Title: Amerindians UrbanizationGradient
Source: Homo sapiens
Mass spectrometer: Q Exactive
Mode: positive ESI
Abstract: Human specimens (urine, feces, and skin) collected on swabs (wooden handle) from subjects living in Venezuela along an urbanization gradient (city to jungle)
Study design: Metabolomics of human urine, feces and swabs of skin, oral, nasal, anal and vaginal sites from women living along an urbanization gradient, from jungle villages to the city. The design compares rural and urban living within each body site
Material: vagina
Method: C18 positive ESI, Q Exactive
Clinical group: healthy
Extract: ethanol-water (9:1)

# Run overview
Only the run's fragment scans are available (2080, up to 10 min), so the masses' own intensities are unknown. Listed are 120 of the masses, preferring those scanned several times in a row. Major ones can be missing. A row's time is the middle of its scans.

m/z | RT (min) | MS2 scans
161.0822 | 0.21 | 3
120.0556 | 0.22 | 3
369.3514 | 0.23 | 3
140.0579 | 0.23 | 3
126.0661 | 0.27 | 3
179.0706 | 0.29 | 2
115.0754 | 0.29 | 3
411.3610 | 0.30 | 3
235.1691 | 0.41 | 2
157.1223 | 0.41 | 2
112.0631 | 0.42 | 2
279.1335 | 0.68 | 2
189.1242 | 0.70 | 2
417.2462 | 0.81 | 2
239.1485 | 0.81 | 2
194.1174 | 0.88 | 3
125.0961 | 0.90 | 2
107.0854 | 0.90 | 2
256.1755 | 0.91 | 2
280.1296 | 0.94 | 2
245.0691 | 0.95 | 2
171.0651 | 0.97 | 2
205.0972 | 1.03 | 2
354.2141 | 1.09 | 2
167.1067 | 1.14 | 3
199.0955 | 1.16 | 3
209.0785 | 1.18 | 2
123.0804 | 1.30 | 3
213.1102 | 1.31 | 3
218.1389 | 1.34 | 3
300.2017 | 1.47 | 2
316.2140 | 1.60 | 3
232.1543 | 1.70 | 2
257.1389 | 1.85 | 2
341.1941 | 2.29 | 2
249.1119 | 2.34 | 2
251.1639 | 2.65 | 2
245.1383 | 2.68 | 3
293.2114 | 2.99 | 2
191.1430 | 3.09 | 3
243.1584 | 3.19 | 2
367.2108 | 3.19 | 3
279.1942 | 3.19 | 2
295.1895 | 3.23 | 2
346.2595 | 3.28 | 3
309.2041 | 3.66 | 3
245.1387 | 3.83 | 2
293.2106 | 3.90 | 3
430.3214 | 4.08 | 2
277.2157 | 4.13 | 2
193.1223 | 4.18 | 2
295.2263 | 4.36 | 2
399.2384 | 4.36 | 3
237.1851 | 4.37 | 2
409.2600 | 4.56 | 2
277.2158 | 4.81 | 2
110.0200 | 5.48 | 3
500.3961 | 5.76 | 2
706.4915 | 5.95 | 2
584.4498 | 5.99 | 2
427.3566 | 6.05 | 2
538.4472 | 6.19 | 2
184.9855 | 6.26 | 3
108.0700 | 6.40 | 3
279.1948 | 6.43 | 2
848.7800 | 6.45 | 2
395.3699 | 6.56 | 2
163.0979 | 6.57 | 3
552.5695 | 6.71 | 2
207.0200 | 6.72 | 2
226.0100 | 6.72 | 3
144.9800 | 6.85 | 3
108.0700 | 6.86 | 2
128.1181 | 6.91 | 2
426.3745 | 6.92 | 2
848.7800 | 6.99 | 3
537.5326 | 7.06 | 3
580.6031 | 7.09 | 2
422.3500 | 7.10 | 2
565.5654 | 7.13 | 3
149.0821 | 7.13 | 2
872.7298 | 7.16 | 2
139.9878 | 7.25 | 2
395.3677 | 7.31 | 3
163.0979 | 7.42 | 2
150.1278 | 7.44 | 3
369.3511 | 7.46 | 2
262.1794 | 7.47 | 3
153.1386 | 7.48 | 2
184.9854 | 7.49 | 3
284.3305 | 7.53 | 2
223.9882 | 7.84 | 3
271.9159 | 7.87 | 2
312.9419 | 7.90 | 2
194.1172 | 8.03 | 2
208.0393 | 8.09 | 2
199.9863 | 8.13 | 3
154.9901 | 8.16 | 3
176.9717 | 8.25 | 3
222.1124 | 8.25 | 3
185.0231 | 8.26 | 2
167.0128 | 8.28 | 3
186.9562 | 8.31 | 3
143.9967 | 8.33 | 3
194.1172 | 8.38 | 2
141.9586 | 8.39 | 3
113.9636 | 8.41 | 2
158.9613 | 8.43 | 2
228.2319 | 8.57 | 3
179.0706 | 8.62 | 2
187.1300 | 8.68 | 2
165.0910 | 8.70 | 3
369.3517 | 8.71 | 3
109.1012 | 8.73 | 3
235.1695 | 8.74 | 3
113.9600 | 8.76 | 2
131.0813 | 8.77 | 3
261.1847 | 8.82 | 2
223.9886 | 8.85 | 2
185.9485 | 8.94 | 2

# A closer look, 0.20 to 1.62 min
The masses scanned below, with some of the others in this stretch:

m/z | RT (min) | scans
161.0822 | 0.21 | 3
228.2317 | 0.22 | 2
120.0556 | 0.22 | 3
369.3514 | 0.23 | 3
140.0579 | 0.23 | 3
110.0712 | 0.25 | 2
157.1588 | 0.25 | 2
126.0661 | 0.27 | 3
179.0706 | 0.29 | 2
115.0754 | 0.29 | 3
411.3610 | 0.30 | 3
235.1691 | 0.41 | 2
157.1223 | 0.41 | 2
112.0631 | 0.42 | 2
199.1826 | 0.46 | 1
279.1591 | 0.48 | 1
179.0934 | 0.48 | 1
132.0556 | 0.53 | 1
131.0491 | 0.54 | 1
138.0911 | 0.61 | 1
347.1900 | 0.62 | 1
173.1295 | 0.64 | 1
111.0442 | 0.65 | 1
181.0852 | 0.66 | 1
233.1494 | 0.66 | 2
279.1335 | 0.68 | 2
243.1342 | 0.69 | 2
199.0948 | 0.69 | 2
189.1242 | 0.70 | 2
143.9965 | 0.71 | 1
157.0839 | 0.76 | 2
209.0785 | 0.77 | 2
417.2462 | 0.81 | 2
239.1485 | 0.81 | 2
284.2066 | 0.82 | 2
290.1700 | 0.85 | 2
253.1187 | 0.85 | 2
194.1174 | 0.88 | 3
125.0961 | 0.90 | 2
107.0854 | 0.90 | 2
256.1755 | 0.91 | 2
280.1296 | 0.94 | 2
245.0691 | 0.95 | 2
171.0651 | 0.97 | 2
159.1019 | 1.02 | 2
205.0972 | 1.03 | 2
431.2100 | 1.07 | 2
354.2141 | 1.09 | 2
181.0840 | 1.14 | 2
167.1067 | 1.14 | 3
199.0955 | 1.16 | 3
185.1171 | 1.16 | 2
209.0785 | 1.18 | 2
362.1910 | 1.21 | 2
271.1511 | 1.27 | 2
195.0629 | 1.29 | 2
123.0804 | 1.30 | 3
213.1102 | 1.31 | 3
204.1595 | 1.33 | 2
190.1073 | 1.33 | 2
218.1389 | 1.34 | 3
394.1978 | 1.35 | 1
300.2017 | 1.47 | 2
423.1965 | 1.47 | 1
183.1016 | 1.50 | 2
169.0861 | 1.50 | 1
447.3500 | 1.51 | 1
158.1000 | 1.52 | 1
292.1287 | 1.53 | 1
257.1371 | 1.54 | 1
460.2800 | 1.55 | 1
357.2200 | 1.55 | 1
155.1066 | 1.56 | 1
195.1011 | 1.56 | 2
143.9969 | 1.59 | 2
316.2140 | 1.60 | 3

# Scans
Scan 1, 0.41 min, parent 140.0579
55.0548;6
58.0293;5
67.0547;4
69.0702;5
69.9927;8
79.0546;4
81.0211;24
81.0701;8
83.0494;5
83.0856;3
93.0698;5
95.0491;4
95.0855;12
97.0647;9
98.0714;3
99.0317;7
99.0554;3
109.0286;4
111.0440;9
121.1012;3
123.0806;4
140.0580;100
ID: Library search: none. No formula scored well. Fragments with one fitting formula: 109.0286 C6H5O2+, 99.0554 C4H7N2O+, 95.0491 C6H7O+, 83.0494 C5H7O+, 67.0547 C5H7+.

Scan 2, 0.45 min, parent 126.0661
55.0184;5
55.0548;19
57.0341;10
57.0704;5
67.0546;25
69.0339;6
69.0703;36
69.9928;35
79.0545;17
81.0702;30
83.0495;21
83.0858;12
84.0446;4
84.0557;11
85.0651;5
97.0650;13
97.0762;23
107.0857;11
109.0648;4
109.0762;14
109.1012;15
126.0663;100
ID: Ion formula C5H8N3O+; adduct and structure open. This scan alone may not settle the call.

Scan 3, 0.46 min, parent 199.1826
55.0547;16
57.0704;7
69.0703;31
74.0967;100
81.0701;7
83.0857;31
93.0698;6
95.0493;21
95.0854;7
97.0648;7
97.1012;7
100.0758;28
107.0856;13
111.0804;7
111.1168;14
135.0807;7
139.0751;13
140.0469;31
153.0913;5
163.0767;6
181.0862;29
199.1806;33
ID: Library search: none. No formula scored well. Fragments with one fitting formula: 100.0758 C5H10NO+, 83.0857 C6H11+, 81.0701 C6H9+, 74.0967 C4H12N+, 69.0703 C5H9+, 57.0704 C4H9+, 55.0547 C4H7+.

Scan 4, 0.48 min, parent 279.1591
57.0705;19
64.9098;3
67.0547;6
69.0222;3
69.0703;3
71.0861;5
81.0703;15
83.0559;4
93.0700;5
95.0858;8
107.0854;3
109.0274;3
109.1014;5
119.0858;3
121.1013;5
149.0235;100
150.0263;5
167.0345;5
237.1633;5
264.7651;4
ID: C16H23O4+; most likely C16H22O4 as [M+H]+. No structure assigned. Class: Benzene and substituted derivatives.
Peaks:
- 167.0345: C8H7O4+
- 149.0235: C8H5O3+
- 109.1014: C8H13+
- 95.0858: C7H11+
- 93.0700: C7H9+
- 81.0703: C6H9+
- 71.0861: C5H11+
- 67.0547: C5H7+
- 57.0705: C4H9+

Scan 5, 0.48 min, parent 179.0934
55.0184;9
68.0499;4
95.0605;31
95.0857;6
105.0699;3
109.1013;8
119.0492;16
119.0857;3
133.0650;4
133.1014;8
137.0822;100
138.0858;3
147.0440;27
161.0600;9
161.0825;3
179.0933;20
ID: Tentative composition C8H11N4O+. This scan alone may not settle the call.
Peaks:
- 179.0933: precursor
- 137.0822: C6H9N4+ (loss of C2H2O)
- 95.0605: C5H7N2+ (loss of C3H4N2O)
- 55.0184: C3H3O+

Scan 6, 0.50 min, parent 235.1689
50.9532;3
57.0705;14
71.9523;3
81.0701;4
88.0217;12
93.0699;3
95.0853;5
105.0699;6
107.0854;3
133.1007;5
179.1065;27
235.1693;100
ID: [M+H]+ of C15H22O2; probably 3,5-Ditert-butyl-4-hydroxybenzaldehyde, CC(C)(C)c1cc(C=O)cc(C(C)(C)C)c1O or a near isomer.
Chance of each structure for C15H22O2 [M+H]+:
- 3,5-Ditert-butyl-4-hydroxybenzaldehyde, CC(C)(C)c1cc(C=O)cc(C(C)(C)C)c1O 48%
- 3,5-Di-tert-butylsalicylaldehyde, CC(C)(C)c1cc(C=O)c(O)c(C(C)(C)C)c1 9%
- none of these 43%
Peaks:
- 235.1693: precursor
- 179.1065: C11H15O2+ (loss of C4H8)
- 107.0854: C8H11+
- 105.0699: C8H9+
- 95.0853: C7H11+
- 93.0699: C7H9+
- 81.0701: C6H9+
- 57.0705: C4H9+

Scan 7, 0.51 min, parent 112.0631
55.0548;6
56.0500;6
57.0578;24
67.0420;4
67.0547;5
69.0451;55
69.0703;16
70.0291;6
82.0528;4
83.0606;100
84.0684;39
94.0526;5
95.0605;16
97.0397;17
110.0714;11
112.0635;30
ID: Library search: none. No formula scored well. Neutral losses: CO to 84.0684. Fragments with one fitting formula: 97.0397 C4H5N2O+, 95.0605 C5H7N2+, 83.0606 C4H7N2+, 70.0291 C3H4NO+, 69.0451 C3H5N2+, 67.0547 C5H7+, 56.0500 C3H6N+, 55.0548 C4H7+.

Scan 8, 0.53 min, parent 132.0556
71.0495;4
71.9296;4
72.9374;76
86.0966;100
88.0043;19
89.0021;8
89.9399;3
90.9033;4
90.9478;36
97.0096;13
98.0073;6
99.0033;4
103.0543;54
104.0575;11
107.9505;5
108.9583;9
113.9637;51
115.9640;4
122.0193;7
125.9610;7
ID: Ion formula C7H6N3+; adduct and structure open. This scan alone may not settle the call. Much of the strong signal is not assigned to this ion.

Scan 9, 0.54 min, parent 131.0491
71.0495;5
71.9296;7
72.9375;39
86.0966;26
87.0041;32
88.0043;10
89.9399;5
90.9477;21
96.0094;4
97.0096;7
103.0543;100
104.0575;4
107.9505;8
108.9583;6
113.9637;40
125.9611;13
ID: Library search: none. No formula scored well. Neutral losses: CO to 103.0543. Fragments with one fitting formula: 103.0543 C8H7+.

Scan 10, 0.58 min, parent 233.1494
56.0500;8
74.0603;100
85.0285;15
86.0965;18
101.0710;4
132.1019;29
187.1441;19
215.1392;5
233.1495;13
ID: C10H21N2O4+; most likely C10H20N2O4 as [M+H]+. No structure assigned. Class: Carboxylic acids and derivatives.
Peaks:
- 233.1495: precursor
- 215.1392: C10H19N2O3+ (loss of H2O)
- 187.1441: C9H19N2O2+ (loss of CH2O2)
- 132.1019: C6H14NO2+
- 101.0710: C4H9N2O+
- 86.0965: C5H12N+
- 85.0285: C4H5O2+
- 74.0603: C3H8NO+
- 56.0500: C3H6N+

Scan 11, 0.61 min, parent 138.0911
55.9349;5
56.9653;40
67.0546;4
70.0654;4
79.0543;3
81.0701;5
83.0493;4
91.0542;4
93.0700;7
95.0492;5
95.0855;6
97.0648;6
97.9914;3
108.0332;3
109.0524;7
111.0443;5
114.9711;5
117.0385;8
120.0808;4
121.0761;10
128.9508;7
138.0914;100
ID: C8H12NO+; most likely C8H11NO as [M+H]+. No structure assigned.

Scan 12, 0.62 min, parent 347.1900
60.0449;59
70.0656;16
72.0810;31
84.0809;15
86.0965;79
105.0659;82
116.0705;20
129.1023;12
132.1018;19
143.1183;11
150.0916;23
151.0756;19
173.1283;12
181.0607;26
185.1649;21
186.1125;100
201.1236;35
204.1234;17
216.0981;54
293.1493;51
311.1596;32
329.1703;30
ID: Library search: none. No formula scored well. Fragments with one fitting formula: 150.0916 C9H12NO+, 143.1183 C7H15N2O+, 129.1023 C6H13N2O+, 116.0705 C5H10NO2+, 105.0659 C3H9N2O2+, 86.0965 C5H12N+, 84.0809 C5H10N+, 72.0810 C4H10N+, 70.0656 C4H8N+, 60.0449 C2H6NO+.

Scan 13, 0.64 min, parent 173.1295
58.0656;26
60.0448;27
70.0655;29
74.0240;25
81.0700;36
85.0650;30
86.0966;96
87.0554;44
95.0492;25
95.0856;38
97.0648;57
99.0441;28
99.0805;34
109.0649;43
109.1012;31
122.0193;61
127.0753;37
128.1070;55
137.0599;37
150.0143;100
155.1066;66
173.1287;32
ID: Tentative composition C8H17N2O2+. This scan alone may not settle the call.
Chance of each structure for C8H16N2O2 [M+H]+:
- N-(4-acetamidobutyl)acetamide, CC(=O)NCCCCNC(C)=O 20%
- none of these 80%
Peaks:
- 173.1287: precursor
- 128.1070: C7H14NO+ (loss of CH3NO)
- 127.0753: C7H11O2+ (loss of CH6N2)
- 109.0649: C7H9O+
- 99.0805: C6H11O+ (loss of C2H6N2O)
- 99.0441: C5H7O2+ (loss of C3H10N2)
- 97.0648: C6H9O+ (loss of C2H8N2O)
- 95.0856: C7H11+ (loss of CH6N2O2)
- 95.0492: C6H7O+
- 87.0554: C3H7N2O+ (loss of C5H10O)
- 86.0966: C5H12N+ (loss of C3H5NO2)
- 85.0650: C5H9O+ (loss of C3H8N2O)
- 81.0700: C6H9+ (loss of C2H8N2O2)
- 74.0240: C2H4NO2+ (loss of C6H13N)
- 70.0655: C4H8N+
- 60.0448: C2H6NO+
- 58.0656: C3H8N+

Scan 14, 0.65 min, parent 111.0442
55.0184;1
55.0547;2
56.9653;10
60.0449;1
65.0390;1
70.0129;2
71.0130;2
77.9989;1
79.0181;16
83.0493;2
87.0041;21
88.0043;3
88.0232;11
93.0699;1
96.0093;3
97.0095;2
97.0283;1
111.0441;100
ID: Ion formula C6H7O2+; adduct and structure open. This scan alone may not settle the call.

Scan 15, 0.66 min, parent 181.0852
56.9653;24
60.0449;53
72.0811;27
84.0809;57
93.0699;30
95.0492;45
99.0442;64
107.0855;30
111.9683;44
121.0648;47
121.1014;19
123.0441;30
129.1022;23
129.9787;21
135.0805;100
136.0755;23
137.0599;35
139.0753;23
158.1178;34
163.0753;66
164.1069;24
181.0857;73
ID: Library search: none. No formula scored well. Neutral losses: H2O to 163.0753, CH2O2 to 135.0805, C2H4O2 to 121.0648, C2H2O3 to 107.0855. Fragments with one fitting formula: 135.0805 C9H11O+, 123.0441 C7H7O2+, 121.0648 C8H9O+, 107.0855 C8H11+, 99.0442 C5H7O2+, 95.0492 C6H7O+, 93.0699 C7H9+, 72.0811 C4H10N+, 60.0449 C2H6NO+.

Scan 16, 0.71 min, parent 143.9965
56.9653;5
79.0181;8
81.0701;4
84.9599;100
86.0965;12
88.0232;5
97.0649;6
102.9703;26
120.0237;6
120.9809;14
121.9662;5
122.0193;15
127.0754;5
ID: Likely inorganic or metal-containing ion.

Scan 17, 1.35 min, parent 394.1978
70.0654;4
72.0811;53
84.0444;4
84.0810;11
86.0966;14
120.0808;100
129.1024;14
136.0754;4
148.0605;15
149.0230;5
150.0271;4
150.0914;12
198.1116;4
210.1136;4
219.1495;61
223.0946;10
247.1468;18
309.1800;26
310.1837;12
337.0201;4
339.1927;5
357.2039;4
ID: [M+H]+ of C19H27N3O6; a weak lead is Val-Phe-Glu, CC(C)C(N)C(=O)NC(Cc1ccccc1)C(=O)NC(CCC(=O)O)C(=O)O or something close to it.
Peaks:
- 339.1927: C17H27N2O5+ (loss of C2HNO)
- 309.1800: C16H25N2O4+ (loss of C3H3NO2)
- 223.0946: C10H13N3O3+•
- 219.1495: C13H19N2O+
- 210.1136: C11H16NO3+
- 150.0914: C9H12NO+
- 149.0230: C8H5O3+
- 148.0605: C5H10NO4+
- 129.1024: C6H13N2O+
- 120.0808: C8H10N+
- 86.0966: C5H12N+
- 84.0810: C5H10N+
- 72.0811: C4H10N+

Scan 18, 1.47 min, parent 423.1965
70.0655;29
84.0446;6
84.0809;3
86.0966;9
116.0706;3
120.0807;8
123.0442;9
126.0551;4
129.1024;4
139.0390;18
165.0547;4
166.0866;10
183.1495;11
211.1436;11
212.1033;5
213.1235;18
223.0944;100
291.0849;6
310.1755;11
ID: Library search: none. No formula scored well. Fragments with one fitting formula: 139.0390 C7H7O3+, 123.0442 C7H7O2+, 120.0807 C8H10N+, 86.0966 C5H12N+, 84.0446 C4H6NO+, 70.0655 C4H8N+.

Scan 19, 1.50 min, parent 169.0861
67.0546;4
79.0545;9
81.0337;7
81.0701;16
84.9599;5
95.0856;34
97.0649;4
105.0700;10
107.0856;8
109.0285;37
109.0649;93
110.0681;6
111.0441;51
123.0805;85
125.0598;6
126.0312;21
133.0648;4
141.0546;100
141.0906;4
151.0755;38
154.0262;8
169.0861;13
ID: Ion formula C9H13O3+; adduct and structure open.
Peaks:
- 169.0861: precursor
- 151.0755: C9H11O2+ (loss of H2O)
- 141.0546: C7H9O3+ (loss of C2H4)
- 126.0312: C6H6O3+•
- 125.0598: C7H9O2+ (loss of C2H4O)
- 111.0441: C6H7O2+ (loss of C3H6O)
- 109.0649: C7H9O+ (loss of C2H4O2)
- 109.0285: C6H5O2+ (loss of C3H8O)
- 107.0856: C8H11+ (loss of CH2O3)
- 105.0700: C8H9+ (loss of CH2O2 + H2O)
- 97.0649: C6H9O+ (loss of C3H4O2)
- 95.0856: C7H11+ (loss of C2H2O3)
- 81.0701: C6H9+ (loss of C3H4O3)
- 81.0337: C5H5O+ (loss of C4H8O2)
- 79.0545: C6H7+ (loss of C3H6O3)
- 67.0546: C5H7+

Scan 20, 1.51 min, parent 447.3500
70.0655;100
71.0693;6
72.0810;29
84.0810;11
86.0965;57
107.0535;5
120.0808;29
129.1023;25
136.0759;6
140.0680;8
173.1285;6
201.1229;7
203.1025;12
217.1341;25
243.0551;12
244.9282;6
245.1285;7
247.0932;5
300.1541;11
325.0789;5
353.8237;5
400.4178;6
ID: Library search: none. No formula scored well. Fragments with one fitting formula: 136.0759 C8H10NO+, 129.1023 C6H13N2O+, 120.0808 C8H10N+, 86.0965 C5H12N+, 84.0810 C5H10N+, 72.0810 C4H10N+, 70.0655 C4H8N+.

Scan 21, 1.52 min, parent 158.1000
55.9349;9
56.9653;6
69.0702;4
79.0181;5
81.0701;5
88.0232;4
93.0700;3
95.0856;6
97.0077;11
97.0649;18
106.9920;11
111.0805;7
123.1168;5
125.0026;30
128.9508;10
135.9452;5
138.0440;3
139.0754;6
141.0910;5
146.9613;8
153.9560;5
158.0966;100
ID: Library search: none. No formula scored well. Fragments with one fitting formula: 95.0856 C7H11+, 81.0701 C6H9+, 69.0702 C5H9+.

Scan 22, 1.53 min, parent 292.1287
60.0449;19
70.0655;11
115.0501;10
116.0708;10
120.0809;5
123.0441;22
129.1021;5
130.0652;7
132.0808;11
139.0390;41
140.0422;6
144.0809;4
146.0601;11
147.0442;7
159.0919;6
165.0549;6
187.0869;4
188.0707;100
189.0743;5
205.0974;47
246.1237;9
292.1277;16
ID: [M+H]+ of C14H17N3O4; probably NC(CO)C(=O)NC(Cc1c[nH]c2ccccc12)C(=O)O or a near isomer. Class: Carboxylic acids and derivatives.
Peaks:
- 292.1277: precursor
- 246.1237: C13H16N3O2+ (loss of CH2O2)
- 205.0974: C11H13N2O2+ (loss of C3H5NO2)
- 188.0707: C11H10NO2+
- 187.0869: C11H11N2O+
- 165.0549: C9H9O3+
- 159.0919: C10H11N2+
- 147.0442: C9H7O2+
- 146.0601: C9H8NO+
- 144.0809: C10H10N+
- 139.0390: C7H7O3+
- 132.0808: C9H10N+
- 130.0652: C9H8N+
- 129.1021: C6H13N2O+
- 123.0441: C7H7O2+
- 120.0809: C8H10N+
- 116.0708: C5H10NO2+
- 115.0501: C4H7N2O2+
- 70.0655: C4H8N+
- 60.0449: C2H6NO+

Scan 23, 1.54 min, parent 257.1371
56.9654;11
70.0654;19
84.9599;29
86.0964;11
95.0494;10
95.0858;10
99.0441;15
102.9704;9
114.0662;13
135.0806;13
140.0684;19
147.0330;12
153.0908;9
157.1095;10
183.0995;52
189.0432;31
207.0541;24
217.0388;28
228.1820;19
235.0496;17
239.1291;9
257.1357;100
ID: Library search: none. No formula scored well. Fragments with one fitting formula: 135.0806 C9H11O+, 114.0662 C4H8N3O+, 99.0441 C5H7O2+, 95.0858 C7H11+, 95.0494 C6H7O+, 86.0964 C5H12N+, 70.0654 C4H8N+.

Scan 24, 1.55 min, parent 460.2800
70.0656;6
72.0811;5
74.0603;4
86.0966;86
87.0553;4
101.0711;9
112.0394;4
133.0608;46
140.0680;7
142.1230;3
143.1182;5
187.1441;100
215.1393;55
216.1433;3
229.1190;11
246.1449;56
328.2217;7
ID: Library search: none. Ranked ion formulas (unconfirmed): C25H38N3O5+ 0.31. Fragments with one fitting formula: 101.0711 C4H9N2O+, 86.0966 C5H12N+, 70.0656 C4H8N+.

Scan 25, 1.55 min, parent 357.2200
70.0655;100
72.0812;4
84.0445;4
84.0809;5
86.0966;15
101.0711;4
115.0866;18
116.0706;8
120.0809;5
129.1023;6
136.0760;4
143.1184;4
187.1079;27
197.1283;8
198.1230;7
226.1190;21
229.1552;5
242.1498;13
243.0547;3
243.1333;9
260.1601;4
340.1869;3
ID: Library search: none. No formula scored well. Fragments with one fitting formula: 129.1023 C6H13N2O+, 116.0706 C5H10NO2+, 115.0866 C5H11N2O+, 86.0966 C5H12N+, 70.0655 C4H8N+.

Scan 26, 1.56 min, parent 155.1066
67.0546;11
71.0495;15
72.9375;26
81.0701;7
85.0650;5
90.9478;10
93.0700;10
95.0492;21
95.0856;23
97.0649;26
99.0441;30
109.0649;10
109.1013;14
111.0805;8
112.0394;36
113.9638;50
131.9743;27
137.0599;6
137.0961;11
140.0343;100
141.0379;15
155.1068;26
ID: Ion formula C9H15O2+; adduct and structure open. Possibly formed in the source. Much of the strong signal is not assigned to this ion.

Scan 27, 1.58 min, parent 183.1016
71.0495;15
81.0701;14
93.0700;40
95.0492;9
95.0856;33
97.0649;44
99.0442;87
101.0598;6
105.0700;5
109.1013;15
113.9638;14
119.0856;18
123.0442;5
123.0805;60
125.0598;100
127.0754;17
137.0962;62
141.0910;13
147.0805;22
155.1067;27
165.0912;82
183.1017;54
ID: Ion formula C10H15O3+; adduct and structure open.
Peaks:
- 183.1017: precursor
- 165.0912: C10H13O2+ (loss of H2O)
- 155.1067: C9H15O2+ (loss of CO)
- 147.0805: C10H11O+ (loss of 2 H2O)
- 141.0910: C8H13O2+ (loss of C2H2O)
- 137.0962: C9H13O+ (loss of CH2O2)
- 127.0754: C7H11O2+ (loss of C3H4O)
- 125.0598: C7H9O2+ (loss of C3H6O)
- 123.0442: C7H7O2+ (loss of C3H8O)
- 119.0856: C9H11+ (loss of CH2O2 + H2O)
- 109.1013: C8H13+ (loss of C2H2O3)
- 105.0700: C8H9+ (loss of C2H6O3)
- 101.0598: C5H9O2+ (loss of C5H6O)
- 99.0442: C5H7O2+ (loss of C5H8O)
- 97.0649: C6H9O+ (loss of C4H6O2)
- 95.0856: C7H11+ (loss of C3H4O3)
- 95.0492: C6H7O+ (loss of C4H8O2)
- 93.0700: C7H9+ (loss of C3H6O3)
- 81.0701: C6H9+
- 71.0495: C4H7O+

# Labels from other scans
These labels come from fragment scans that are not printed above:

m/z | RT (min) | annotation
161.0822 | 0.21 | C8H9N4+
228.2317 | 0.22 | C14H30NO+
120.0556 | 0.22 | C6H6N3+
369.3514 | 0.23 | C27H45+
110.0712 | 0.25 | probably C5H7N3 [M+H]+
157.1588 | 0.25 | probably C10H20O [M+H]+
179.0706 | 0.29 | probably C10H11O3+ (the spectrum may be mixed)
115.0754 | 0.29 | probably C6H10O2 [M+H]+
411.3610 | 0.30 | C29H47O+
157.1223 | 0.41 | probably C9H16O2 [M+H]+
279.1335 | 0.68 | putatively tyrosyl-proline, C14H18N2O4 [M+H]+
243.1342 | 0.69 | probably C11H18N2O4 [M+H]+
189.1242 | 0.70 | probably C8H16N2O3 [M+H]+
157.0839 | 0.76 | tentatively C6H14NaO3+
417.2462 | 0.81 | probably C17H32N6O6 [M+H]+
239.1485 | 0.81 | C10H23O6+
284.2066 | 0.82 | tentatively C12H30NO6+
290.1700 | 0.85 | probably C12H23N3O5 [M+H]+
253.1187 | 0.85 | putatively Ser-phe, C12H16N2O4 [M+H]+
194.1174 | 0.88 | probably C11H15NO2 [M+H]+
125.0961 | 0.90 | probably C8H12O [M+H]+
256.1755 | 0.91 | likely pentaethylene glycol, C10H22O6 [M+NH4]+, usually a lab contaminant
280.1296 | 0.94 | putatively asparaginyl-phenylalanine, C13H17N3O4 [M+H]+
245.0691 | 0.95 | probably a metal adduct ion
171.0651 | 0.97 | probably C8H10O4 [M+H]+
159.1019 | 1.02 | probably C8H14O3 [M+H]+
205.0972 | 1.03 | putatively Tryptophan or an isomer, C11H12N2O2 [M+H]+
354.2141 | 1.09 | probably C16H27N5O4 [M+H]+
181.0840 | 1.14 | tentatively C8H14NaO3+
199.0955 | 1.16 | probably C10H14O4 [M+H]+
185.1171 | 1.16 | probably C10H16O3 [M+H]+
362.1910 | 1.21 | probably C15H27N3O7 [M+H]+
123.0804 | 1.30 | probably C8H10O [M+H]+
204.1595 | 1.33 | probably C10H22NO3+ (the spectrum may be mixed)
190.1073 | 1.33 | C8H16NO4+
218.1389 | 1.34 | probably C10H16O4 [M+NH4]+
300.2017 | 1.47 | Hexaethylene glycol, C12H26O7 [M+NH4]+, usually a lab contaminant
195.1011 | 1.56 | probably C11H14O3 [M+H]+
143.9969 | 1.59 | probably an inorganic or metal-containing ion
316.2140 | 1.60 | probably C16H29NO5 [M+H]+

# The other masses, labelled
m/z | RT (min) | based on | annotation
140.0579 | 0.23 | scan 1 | unlabelled
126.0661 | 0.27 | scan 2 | probably C5H8N3O+
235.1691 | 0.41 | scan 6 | likely 3,5-Ditert-butyl-4-hydroxybenzaldehyde or an isomer, C15H22O2 [M+H]+, usually a lab contaminant
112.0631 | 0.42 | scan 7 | unlabelled
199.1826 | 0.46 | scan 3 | unlabelled
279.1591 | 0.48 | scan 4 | probably C16H22O4 [M+H]+
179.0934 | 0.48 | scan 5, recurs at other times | tentatively C8H11N4O+ (perhaps background, or a peak's tail)
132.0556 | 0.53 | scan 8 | probably C7H6N3+ (the spectrum may be mixed)
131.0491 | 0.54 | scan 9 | unlabelled
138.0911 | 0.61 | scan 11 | probably C8H11NO [M+H]+
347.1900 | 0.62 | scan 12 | unlabelled
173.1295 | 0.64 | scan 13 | tentatively C8H17N2O2+
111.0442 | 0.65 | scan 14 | probably C6H7O2+
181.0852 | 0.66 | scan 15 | unlabelled
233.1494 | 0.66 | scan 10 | probably C10H20N2O4 [M+H]+
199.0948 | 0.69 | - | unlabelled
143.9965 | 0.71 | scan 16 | probably an inorganic or metal-containing ion
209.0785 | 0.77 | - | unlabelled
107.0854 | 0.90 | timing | probably [M+H-H2O]+ of the molecule that gives 125.0961 (C8H12O)
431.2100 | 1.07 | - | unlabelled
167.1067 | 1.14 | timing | probably [M+H-H2O]+ of the molecule that gives 185.1171 (C10H16O3)
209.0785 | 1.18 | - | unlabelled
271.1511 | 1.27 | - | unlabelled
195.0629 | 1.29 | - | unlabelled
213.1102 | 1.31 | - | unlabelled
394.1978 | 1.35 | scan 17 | tentatively Val-Phe-Glu or an isomer, C19H27N3O6 [M+H]+
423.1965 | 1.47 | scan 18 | unlabelled
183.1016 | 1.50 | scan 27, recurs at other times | C10H15O3+ (perhaps background, or a peak's tail)
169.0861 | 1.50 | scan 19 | C9H13O3+
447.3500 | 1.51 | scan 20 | unlabelled
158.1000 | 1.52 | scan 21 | unlabelled
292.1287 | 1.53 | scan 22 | likely NC(CO)C(=O)NC(Cc1c[nH]c2ccccc12)C(=O)O or an isomer, C14H17N3O4 [M+H]+
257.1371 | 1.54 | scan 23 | unlabelled
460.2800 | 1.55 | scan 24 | unlabelled
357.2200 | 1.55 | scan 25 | unlabelled
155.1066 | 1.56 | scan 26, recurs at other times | probably C9H15O2+ (the spectrum may be mixed) (perhaps background, or a peak's tail)

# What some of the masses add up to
- At 0.90 min, 2 masses probably come from one molecule, C8H12O: 125.0961 [M+H]+ and 107.0854 [M+H-H2O]+.
- At 1.16 min, 2 masses probably come from one molecule, C10H16O3: 185.1171 [M+H]+ and 167.1067 [M+H-H2O]+.